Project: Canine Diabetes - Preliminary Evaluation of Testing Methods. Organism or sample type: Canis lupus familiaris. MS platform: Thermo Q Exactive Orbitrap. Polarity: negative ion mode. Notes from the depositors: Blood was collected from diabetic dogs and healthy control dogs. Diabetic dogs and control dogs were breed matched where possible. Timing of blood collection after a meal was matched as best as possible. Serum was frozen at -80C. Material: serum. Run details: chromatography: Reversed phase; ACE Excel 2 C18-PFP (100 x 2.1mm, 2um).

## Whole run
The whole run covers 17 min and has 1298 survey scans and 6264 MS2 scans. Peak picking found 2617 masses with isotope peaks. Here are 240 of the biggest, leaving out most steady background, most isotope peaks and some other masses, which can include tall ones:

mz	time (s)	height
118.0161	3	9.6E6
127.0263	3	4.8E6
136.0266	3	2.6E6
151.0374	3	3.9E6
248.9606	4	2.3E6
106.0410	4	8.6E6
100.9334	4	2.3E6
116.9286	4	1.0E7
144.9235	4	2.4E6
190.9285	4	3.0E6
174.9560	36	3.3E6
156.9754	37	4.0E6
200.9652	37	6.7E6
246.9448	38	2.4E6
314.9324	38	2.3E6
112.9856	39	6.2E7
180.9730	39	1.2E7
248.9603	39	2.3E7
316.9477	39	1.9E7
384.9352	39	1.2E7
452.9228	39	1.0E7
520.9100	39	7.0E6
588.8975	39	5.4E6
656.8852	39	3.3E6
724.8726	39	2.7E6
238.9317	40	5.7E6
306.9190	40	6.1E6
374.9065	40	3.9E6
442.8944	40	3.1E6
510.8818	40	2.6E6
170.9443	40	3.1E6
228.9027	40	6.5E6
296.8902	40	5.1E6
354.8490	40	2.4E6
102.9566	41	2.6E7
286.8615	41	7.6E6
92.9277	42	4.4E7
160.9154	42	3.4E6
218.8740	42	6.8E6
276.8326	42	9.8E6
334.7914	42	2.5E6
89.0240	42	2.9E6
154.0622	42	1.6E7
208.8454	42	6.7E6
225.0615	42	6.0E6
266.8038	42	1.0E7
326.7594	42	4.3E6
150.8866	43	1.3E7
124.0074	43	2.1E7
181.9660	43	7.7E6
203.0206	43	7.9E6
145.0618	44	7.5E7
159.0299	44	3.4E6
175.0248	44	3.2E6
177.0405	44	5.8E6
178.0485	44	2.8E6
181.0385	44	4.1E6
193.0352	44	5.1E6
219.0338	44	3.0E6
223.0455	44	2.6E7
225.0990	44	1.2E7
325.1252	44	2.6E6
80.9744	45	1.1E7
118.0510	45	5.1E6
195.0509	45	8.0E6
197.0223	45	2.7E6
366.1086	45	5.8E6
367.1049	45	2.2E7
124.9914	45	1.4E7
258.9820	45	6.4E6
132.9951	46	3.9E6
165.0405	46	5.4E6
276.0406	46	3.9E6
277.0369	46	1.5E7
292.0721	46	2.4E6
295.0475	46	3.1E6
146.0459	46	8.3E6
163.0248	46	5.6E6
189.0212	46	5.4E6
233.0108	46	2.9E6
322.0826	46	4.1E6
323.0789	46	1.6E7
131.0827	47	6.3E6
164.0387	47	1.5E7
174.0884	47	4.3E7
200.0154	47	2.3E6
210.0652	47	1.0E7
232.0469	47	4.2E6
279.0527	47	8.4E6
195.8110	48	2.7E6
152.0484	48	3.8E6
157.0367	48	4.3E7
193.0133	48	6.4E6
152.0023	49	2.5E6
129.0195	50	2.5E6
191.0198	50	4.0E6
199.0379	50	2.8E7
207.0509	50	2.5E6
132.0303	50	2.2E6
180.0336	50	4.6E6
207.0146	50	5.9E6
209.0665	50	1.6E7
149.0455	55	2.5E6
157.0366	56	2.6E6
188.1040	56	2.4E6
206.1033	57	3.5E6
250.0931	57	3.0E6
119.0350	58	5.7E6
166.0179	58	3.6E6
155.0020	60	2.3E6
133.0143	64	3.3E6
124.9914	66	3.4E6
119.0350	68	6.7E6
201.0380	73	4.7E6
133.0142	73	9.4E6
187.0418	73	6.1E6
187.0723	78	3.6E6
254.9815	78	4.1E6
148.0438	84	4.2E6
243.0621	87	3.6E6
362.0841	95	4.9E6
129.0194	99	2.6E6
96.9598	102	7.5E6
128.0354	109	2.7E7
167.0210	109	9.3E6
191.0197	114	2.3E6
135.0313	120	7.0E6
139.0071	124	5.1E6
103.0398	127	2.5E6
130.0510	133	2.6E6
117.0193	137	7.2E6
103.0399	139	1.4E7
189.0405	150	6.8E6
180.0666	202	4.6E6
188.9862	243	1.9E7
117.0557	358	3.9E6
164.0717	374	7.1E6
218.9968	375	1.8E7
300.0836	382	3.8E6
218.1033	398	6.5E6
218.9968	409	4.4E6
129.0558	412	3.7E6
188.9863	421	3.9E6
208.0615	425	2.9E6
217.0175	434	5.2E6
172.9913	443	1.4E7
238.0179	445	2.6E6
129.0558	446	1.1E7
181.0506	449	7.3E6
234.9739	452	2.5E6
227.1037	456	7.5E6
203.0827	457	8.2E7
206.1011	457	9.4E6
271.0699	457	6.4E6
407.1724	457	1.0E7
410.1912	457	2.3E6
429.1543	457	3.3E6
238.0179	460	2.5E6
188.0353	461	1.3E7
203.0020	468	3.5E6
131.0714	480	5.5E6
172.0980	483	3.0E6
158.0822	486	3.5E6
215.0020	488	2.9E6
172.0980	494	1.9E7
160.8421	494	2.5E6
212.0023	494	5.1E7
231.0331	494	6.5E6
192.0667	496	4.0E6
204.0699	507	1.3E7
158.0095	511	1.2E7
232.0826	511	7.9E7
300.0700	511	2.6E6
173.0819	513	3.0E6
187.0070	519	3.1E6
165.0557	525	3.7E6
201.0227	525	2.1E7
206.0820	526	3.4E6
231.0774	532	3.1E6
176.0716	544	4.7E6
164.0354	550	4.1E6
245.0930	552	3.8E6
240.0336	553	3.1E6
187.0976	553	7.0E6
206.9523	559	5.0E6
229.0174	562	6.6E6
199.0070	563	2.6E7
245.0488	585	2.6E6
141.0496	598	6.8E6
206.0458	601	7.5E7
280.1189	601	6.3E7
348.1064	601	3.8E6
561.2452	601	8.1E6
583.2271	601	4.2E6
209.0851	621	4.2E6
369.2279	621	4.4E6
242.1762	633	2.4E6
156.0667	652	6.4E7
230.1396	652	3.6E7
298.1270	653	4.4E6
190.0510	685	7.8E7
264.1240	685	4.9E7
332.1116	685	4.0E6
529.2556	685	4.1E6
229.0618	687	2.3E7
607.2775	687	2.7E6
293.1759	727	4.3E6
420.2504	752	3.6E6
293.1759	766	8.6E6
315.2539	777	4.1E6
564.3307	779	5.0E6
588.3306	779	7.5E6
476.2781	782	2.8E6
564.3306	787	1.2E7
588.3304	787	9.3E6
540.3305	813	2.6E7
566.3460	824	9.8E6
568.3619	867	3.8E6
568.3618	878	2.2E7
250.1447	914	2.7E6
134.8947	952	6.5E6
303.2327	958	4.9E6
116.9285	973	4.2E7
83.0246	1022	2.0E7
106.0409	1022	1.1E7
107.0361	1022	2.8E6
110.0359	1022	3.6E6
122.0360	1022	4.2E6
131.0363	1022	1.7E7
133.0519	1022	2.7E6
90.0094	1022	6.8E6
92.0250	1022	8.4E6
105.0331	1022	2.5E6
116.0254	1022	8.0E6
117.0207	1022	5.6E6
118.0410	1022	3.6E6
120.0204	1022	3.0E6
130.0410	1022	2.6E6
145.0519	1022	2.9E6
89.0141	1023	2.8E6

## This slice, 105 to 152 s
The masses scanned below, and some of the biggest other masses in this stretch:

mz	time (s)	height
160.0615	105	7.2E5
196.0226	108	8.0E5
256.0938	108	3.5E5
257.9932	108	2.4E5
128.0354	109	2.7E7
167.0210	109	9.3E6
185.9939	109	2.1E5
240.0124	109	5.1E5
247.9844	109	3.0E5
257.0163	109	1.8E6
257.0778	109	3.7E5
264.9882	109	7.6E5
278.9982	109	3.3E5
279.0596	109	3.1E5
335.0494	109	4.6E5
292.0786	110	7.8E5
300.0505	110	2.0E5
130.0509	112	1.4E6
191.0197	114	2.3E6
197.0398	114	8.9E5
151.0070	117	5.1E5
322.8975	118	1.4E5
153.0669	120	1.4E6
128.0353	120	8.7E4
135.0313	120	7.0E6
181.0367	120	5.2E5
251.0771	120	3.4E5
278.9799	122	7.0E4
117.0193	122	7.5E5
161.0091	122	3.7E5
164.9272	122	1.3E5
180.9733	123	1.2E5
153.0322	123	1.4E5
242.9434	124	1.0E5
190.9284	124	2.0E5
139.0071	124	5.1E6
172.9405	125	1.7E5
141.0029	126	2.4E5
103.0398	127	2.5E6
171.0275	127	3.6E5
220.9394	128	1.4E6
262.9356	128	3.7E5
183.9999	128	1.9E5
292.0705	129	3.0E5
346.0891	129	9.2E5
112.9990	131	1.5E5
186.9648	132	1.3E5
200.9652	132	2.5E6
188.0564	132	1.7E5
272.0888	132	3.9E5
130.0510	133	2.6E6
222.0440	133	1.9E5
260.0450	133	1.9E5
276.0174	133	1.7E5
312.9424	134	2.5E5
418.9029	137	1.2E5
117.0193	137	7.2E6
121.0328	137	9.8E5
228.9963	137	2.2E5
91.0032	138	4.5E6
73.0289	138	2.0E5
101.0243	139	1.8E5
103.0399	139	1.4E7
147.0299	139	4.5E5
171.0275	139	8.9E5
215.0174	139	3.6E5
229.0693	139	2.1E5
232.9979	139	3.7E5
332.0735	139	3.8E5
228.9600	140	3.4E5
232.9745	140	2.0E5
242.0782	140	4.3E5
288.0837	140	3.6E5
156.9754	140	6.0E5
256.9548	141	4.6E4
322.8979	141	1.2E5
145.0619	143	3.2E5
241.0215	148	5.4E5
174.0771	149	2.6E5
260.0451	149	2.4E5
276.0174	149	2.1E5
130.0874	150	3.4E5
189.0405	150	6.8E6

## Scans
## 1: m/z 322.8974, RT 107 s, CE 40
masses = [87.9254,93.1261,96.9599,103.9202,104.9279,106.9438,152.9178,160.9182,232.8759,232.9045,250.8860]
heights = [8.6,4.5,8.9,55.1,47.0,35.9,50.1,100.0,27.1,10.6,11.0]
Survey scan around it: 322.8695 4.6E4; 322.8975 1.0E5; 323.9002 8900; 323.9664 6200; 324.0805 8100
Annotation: Reads as inorganic or metal-containing ion.

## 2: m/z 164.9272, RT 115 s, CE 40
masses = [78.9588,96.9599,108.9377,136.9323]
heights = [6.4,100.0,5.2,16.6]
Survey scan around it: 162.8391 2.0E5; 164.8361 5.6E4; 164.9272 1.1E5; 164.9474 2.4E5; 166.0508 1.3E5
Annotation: Reads as inorganic or metal-containing ion. The spectrum may be mixed.

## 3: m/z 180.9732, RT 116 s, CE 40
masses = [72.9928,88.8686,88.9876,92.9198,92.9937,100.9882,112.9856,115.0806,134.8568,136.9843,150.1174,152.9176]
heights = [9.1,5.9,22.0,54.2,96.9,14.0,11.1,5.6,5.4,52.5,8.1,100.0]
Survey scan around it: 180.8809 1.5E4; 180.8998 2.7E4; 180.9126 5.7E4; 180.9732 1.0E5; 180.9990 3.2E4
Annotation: Reads as inorganic or metal-containing ion. The spectrum may be mixed.

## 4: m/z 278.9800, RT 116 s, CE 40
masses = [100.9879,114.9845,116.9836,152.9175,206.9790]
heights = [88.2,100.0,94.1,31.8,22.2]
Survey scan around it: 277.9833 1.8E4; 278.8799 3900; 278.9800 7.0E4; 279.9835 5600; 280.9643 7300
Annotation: Reads as inorganic or metal-containing ion.

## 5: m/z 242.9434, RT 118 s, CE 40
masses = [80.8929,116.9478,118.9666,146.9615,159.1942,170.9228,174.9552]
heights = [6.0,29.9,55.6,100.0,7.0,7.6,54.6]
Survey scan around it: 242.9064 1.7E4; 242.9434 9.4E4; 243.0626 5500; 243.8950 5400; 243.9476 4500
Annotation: Reads as inorganic or metal-containing ion.

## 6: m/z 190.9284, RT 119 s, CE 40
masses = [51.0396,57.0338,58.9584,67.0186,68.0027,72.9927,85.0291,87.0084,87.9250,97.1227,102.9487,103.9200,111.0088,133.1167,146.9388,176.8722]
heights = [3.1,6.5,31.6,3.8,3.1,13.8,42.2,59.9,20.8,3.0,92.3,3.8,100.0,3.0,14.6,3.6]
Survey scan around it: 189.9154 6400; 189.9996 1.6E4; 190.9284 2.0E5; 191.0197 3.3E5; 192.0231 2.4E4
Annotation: Reads as inorganic or metal-containing ion. The spectrum may be mixed.

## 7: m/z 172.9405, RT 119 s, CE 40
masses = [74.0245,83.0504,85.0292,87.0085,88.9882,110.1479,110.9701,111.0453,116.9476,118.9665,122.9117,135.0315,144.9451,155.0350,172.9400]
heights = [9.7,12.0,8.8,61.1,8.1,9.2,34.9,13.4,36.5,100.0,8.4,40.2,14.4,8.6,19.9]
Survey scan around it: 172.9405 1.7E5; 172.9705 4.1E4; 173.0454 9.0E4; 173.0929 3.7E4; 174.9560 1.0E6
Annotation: Reads as inorganic or metal-containing ion. This scan alone may not settle the call. The spectrum may be mixed.

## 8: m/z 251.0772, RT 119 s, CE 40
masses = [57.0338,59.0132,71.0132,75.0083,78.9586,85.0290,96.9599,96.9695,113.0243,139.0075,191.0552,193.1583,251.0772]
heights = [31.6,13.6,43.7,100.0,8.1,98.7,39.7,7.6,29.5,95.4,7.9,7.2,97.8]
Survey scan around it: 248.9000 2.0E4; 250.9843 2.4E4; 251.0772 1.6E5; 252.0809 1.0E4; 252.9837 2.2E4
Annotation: Ion formula probably C9H15O8-.
Peak assignments:
  m/z 251.0772 C9H15O8- precursor
  m/z 191.0552 C7H11O6-
  m/z 113.0243 C5H5O3-
  m/z 85.0290 C4H5O2-
  m/z 75.0083 C2H3O3-
  m/z 71.0132 C3H3O2-
  m/z 59.0132 C2H3O2-
  m/z 57.0338 C3H5O-
Chance of each structure for C9H16O8 [M-H]-:
  17% COC1OC(COCC(=O)O)C(O)C(O)C1O
  5% 2,3,4,5-tetrahydroxy-6-oxo-6-propan-2-yloxyhexanoic acid, CC(C)OC(=O)C(O)C(O)C(O)C(O)C(=O)O
  4% COC1OC(CO)C(O)C(OCC(=O)O)C1O
  74% something else

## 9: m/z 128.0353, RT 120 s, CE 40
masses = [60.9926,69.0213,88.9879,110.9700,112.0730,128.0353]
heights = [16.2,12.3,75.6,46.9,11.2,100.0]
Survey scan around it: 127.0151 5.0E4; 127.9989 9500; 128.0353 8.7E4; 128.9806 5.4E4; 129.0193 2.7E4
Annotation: The ion is C5H6NO3-. Some main peaks are unassigned, so the spectrum may be mixed.

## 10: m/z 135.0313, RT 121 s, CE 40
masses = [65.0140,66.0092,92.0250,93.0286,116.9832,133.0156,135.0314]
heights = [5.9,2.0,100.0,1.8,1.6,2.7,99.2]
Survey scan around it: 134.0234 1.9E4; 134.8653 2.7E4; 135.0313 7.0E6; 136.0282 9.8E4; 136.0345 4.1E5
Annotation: The ion is C5H3N4O-.
Peak assignments:
  m/z 135.0314 C5H3N4O- precursor
  m/z 92.0250 C4H2N3-
  m/z 65.0140 C3HN2-

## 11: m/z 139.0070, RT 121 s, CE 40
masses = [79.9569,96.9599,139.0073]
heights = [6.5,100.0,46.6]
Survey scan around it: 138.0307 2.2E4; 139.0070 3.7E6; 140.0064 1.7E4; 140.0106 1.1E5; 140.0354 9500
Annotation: C3H7O4S-; most likely C3H8O4S as [M-H]-. No structure assigned.
Peak assignments:
  m/z 139.0073 C3H7O4S- precursor
  m/z 96.9599 HO4S-
Chance of each structure for C3H8O4S [M-H]-:
  24% propan-2-yl hydrogen sulfate, CC(C)OS(=O)(=O)O
  21% propyl hydrogen sulfate, CCCOS(=O)(=O)O
  5% 2-hydroxypropane-1-sulfonic acid, CC(O)CS(=O)(=O)O
  50% something else

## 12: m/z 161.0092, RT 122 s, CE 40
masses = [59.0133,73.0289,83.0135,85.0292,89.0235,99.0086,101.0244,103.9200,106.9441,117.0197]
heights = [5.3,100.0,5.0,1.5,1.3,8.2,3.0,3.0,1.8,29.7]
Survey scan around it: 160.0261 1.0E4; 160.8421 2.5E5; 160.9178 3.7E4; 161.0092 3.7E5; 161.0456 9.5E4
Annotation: The ion is C5H5O6-.
Peak assignments:
  m/z 117.0197 C4H5O4-
  m/z 99.0086 C4H3O3-
  m/z 83.0135 C4H3O2-
  m/z 73.0289 C3H5O2-
  m/z 59.0133 C2H3O2-

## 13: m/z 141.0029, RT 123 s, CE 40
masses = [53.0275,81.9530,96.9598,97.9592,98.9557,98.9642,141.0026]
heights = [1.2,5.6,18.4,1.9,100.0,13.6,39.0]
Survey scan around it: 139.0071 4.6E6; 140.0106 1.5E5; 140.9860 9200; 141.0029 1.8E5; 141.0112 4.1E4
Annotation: Reads as inorganic or metal-containing ion.

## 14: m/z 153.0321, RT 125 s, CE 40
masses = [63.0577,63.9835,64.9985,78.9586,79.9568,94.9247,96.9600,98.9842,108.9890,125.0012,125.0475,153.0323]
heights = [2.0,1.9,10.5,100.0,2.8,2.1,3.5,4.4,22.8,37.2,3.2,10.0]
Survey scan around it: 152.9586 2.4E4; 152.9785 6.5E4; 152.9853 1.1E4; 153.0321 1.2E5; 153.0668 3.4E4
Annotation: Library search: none. Candidate ion formulas, none certain: C4H10O4P-, score 0.80. Top candidate: [M-H]- of C4H11O4P. Assuming C4H10O4P-: fragment formulas: 125.0012 C2H6O4P-, 78.9586 O3P-. Mass differences fit C2H4 to 125.0012. The spectrum may be mixed.

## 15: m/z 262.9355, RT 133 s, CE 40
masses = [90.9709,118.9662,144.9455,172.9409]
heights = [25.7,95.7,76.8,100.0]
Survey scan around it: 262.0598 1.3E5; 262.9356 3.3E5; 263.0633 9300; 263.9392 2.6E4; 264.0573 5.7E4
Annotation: Reads as inorganic or metal-containing ion.

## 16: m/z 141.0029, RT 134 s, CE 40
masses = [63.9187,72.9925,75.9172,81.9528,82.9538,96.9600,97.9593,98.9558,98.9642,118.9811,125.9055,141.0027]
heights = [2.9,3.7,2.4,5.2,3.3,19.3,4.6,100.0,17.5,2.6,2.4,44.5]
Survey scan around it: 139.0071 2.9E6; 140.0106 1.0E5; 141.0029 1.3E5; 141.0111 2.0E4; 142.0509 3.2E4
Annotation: Reads as inorganic or metal-containing ion.

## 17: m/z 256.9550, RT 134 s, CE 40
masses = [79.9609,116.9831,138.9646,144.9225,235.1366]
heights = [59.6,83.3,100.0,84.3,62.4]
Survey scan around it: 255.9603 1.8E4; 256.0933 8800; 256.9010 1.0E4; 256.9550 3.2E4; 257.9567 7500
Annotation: Reads as inorganic or metal-containing ion.

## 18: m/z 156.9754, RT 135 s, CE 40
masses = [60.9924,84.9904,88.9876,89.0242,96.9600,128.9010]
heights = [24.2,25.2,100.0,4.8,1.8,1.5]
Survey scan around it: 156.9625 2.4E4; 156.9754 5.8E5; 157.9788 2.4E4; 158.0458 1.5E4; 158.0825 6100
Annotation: Likely magnesium adduct ion: MgC5H2O3Na-.

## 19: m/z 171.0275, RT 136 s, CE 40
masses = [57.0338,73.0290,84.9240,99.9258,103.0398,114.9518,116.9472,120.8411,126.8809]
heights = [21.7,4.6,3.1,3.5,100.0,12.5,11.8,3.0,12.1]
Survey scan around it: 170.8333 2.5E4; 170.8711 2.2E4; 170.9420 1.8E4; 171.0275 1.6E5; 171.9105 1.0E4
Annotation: C5H8NaO5-; most likely C4H8O3 as [M-H+HCOONa]-. No structure assigned. Another ion of the same compound would help confirm this.
Peak assignments:
  m/z 103.0398 C4H7O3-
  m/z 73.0290 C3H5O2-
  m/z 57.0338 C3H5O-

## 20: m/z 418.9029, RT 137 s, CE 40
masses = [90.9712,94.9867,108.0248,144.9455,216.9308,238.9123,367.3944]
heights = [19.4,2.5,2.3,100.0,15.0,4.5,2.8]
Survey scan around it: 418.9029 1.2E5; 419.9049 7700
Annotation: Reads as inorganic or metal-containing ion.

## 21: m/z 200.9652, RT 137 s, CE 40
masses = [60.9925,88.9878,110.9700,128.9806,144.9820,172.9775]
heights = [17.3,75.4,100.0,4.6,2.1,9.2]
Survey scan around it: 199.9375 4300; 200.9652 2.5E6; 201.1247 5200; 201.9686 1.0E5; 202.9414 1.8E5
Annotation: Reads as inorganic or metal-containing ion.

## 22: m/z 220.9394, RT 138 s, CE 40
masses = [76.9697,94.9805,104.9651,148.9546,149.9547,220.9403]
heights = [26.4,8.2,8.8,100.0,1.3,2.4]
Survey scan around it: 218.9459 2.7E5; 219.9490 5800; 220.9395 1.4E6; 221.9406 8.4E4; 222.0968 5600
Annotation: Reads as inorganic or metal-containing ion.

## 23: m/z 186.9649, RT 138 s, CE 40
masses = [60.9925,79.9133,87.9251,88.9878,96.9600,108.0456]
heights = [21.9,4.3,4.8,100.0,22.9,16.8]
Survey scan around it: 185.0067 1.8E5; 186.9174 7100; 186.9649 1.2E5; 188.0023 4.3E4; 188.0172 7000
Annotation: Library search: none. No confident formula. Mass differences fit H3PO4 to 88.9878.

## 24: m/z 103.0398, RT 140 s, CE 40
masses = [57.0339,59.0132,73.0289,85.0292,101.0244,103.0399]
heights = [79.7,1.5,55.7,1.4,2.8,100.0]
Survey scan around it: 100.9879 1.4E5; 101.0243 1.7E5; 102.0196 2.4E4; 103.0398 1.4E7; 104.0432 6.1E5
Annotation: Appears at about the same time as scan 19, and the two masses fit one molecule, C4H8O3, as [M-H+HCOONa]- there and [M-H]- here. So this ion is probably C4H7O3-.
Peak assignments:
  m/z 103.0399 C4H7O3- precursor
  m/z 73.0289 C3H5O2-
  m/z 57.0339 C3H5O-

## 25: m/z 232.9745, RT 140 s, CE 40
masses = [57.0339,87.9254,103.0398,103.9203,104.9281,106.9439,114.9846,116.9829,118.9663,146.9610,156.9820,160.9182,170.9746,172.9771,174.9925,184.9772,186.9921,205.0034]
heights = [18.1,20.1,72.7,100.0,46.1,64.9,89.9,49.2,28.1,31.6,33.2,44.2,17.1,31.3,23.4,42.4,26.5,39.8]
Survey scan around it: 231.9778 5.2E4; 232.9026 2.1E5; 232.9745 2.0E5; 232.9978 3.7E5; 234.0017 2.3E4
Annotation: Reads as inorganic or metal-containing ion. The spectrum may be mixed.

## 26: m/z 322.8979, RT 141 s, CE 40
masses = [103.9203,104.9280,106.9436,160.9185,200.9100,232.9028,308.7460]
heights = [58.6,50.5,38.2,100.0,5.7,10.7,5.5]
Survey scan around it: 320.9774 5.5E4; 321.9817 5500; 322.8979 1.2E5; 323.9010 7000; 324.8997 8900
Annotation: Reads as inorganic or metal-containing ion.

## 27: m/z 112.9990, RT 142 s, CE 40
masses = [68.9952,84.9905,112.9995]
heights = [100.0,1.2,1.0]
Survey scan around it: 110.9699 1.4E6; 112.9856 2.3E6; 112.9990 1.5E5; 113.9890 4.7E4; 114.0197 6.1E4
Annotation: Ion formula probably C3HN2O3-. This scan alone may not settle the call. Some main peaks are unassigned, so the spectrum may be mixed. The spectrum may be mixed.

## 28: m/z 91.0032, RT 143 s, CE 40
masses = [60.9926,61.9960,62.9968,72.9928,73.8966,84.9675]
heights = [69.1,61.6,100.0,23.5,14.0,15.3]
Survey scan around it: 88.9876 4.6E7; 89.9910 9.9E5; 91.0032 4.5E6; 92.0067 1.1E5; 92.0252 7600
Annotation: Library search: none. No confident formula. Mass differences fit H2O to 72.9928, CH2O to 60.9926.

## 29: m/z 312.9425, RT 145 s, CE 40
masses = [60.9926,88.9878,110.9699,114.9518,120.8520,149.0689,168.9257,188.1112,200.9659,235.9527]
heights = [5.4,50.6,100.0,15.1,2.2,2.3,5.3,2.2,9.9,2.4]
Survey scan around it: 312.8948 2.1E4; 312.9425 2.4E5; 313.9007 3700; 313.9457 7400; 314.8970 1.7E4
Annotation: Reads as inorganic or metal-containing ion.

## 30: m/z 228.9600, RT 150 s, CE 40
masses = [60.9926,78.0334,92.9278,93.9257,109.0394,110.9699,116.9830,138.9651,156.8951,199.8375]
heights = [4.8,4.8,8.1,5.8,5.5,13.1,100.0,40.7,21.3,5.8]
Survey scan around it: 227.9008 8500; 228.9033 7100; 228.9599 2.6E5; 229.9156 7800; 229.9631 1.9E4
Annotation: Reads as inorganic or metal-containing ion.

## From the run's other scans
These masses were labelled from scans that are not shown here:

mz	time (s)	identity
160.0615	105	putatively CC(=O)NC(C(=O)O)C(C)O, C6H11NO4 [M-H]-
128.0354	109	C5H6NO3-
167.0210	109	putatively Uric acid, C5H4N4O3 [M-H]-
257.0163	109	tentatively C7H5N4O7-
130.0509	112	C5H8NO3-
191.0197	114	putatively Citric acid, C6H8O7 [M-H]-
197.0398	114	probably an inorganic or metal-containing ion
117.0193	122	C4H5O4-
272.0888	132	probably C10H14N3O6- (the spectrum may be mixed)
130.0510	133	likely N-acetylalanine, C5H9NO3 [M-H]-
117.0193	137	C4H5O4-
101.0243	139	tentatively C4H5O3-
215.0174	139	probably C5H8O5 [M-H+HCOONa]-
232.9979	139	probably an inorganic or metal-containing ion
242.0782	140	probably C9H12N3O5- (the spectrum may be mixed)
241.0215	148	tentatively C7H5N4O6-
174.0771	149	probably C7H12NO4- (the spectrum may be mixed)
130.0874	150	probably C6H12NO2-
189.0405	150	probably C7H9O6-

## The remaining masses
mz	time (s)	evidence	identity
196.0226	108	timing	probably [M-H+HCOONa]- of the molecule that gives 128.0354 (C5H7NO3)
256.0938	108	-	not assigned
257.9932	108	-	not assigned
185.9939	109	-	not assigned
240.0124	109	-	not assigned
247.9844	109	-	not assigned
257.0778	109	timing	probably [2M-H]- of the molecule that gives 128.0354 (C5H7NO3)
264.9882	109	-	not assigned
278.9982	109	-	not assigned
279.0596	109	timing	probably [2M+Na-2H]- of the molecule that gives 128.0354 (C5H7NO3)
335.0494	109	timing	probably [2M-H]- of the molecule that gives 167.0210 (putatively Uric acid)
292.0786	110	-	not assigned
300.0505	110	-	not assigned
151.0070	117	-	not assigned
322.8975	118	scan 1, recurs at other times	probably an inorganic or metal-containing ion (perhaps background, or a peak's tail)
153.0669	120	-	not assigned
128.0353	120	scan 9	probably C5H6NO3- (the spectrum may be mixed)
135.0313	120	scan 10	C5H3N4O-
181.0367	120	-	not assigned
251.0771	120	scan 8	tentatively C9H15O8-
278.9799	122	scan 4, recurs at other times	probably an inorganic or metal-containing ion (perhaps background, or a peak's tail)
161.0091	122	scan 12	C5H5O6-
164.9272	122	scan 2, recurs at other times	probably an inorganic or metal-containing ion (perhaps background, or a peak's tail)
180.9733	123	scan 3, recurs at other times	probably an inorganic or metal-containing ion (perhaps background, or a peak's tail)
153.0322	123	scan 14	not assigned
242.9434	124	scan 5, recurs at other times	probably an inorganic or metal-containing ion (perhaps background, or a peak's tail)
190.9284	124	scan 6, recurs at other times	probably an inorganic or metal-containing ion (perhaps background, or a peak's tail)
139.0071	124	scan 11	probably C3H8O4S [M-H]-
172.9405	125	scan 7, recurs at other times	probably an inorganic or metal-containing ion (perhaps background, or a peak's tail)
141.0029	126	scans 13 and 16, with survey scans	probably an isotope peak of 139.0071
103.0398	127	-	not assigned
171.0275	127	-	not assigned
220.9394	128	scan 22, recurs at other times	probably an inorganic or metal-containing ion (perhaps background, or a peak's tail)
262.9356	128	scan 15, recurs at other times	probably an inorganic or metal-containing ion (perhaps background, or a peak's tail)
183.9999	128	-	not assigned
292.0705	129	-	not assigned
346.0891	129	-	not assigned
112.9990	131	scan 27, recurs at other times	tentatively C3HN2O3- (the spectrum may be mixed) (perhaps background, or a peak's tail)
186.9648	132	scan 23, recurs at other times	not assigned (perhaps background, or a peak's tail)
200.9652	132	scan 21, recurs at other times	probably an inorganic or metal-containing ion (perhaps background, or a peak's tail)
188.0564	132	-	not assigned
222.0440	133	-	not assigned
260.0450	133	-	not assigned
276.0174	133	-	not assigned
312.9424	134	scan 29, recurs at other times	probably an inorganic or metal-containing ion (perhaps background, or a peak's tail)
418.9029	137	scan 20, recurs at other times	probably an inorganic or metal-containing ion (perhaps background, or a peak's tail)
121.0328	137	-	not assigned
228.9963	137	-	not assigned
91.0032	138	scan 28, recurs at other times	not assigned (perhaps background, or a peak's tail)
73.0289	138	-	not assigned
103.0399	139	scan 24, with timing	probably [M-H]- of the molecule that gives 171.0275 (C4H8O3)
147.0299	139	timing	probably [M-H]- of the molecule that gives 215.0174 (C5H8O5)
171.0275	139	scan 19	probably C4H8O3 [M-H+HCOONa]-
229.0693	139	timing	probably [2M+Na-2H]- of the molecule that gives 171.0275 (C4H8O3)
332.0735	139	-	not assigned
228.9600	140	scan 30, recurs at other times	probably an inorganic or metal-containing ion (perhaps background, or a peak's tail)
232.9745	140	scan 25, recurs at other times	probably an inorganic or metal-containing ion (perhaps background, or a peak's tail)
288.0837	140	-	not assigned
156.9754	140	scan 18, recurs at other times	probably a magnesium adduct ion (perhaps background, or a peak's tail)
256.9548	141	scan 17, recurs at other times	probably an inorganic or metal-containing ion (perhaps background, or a peak's tail)
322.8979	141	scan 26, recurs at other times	probably an inorganic or metal-containing ion (perhaps background, or a peak's tail)
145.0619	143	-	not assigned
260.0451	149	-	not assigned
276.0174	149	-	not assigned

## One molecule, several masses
- At 109 s, 2 masses probably come from one molecule, putatively Uric acid (C5H4N4O3): 167.0210 [M-H]- and 335.0494 [2M-H]-.
- At 109 s, 4 masses probably come from one molecule, C5H7NO3: 128.0354 [M-H]-, 196.0226 [M-H+HCOONa]-, 257.0778 [2M-H]- and 279.0596 [2M+Na-2H]-.
- At 139 s, 3 masses probably come from one molecule, C4H8O3: 171.0275 [M-H+HCOONa]-, 103.0399 [M-H]- and 229.0693 [2M+Na-2H]-.
- At 139 s, 2 masses probably come from one molecule, C5H8O5: 215.0174 [M-H+HCOONa]- and 147.0299 [M-H]-.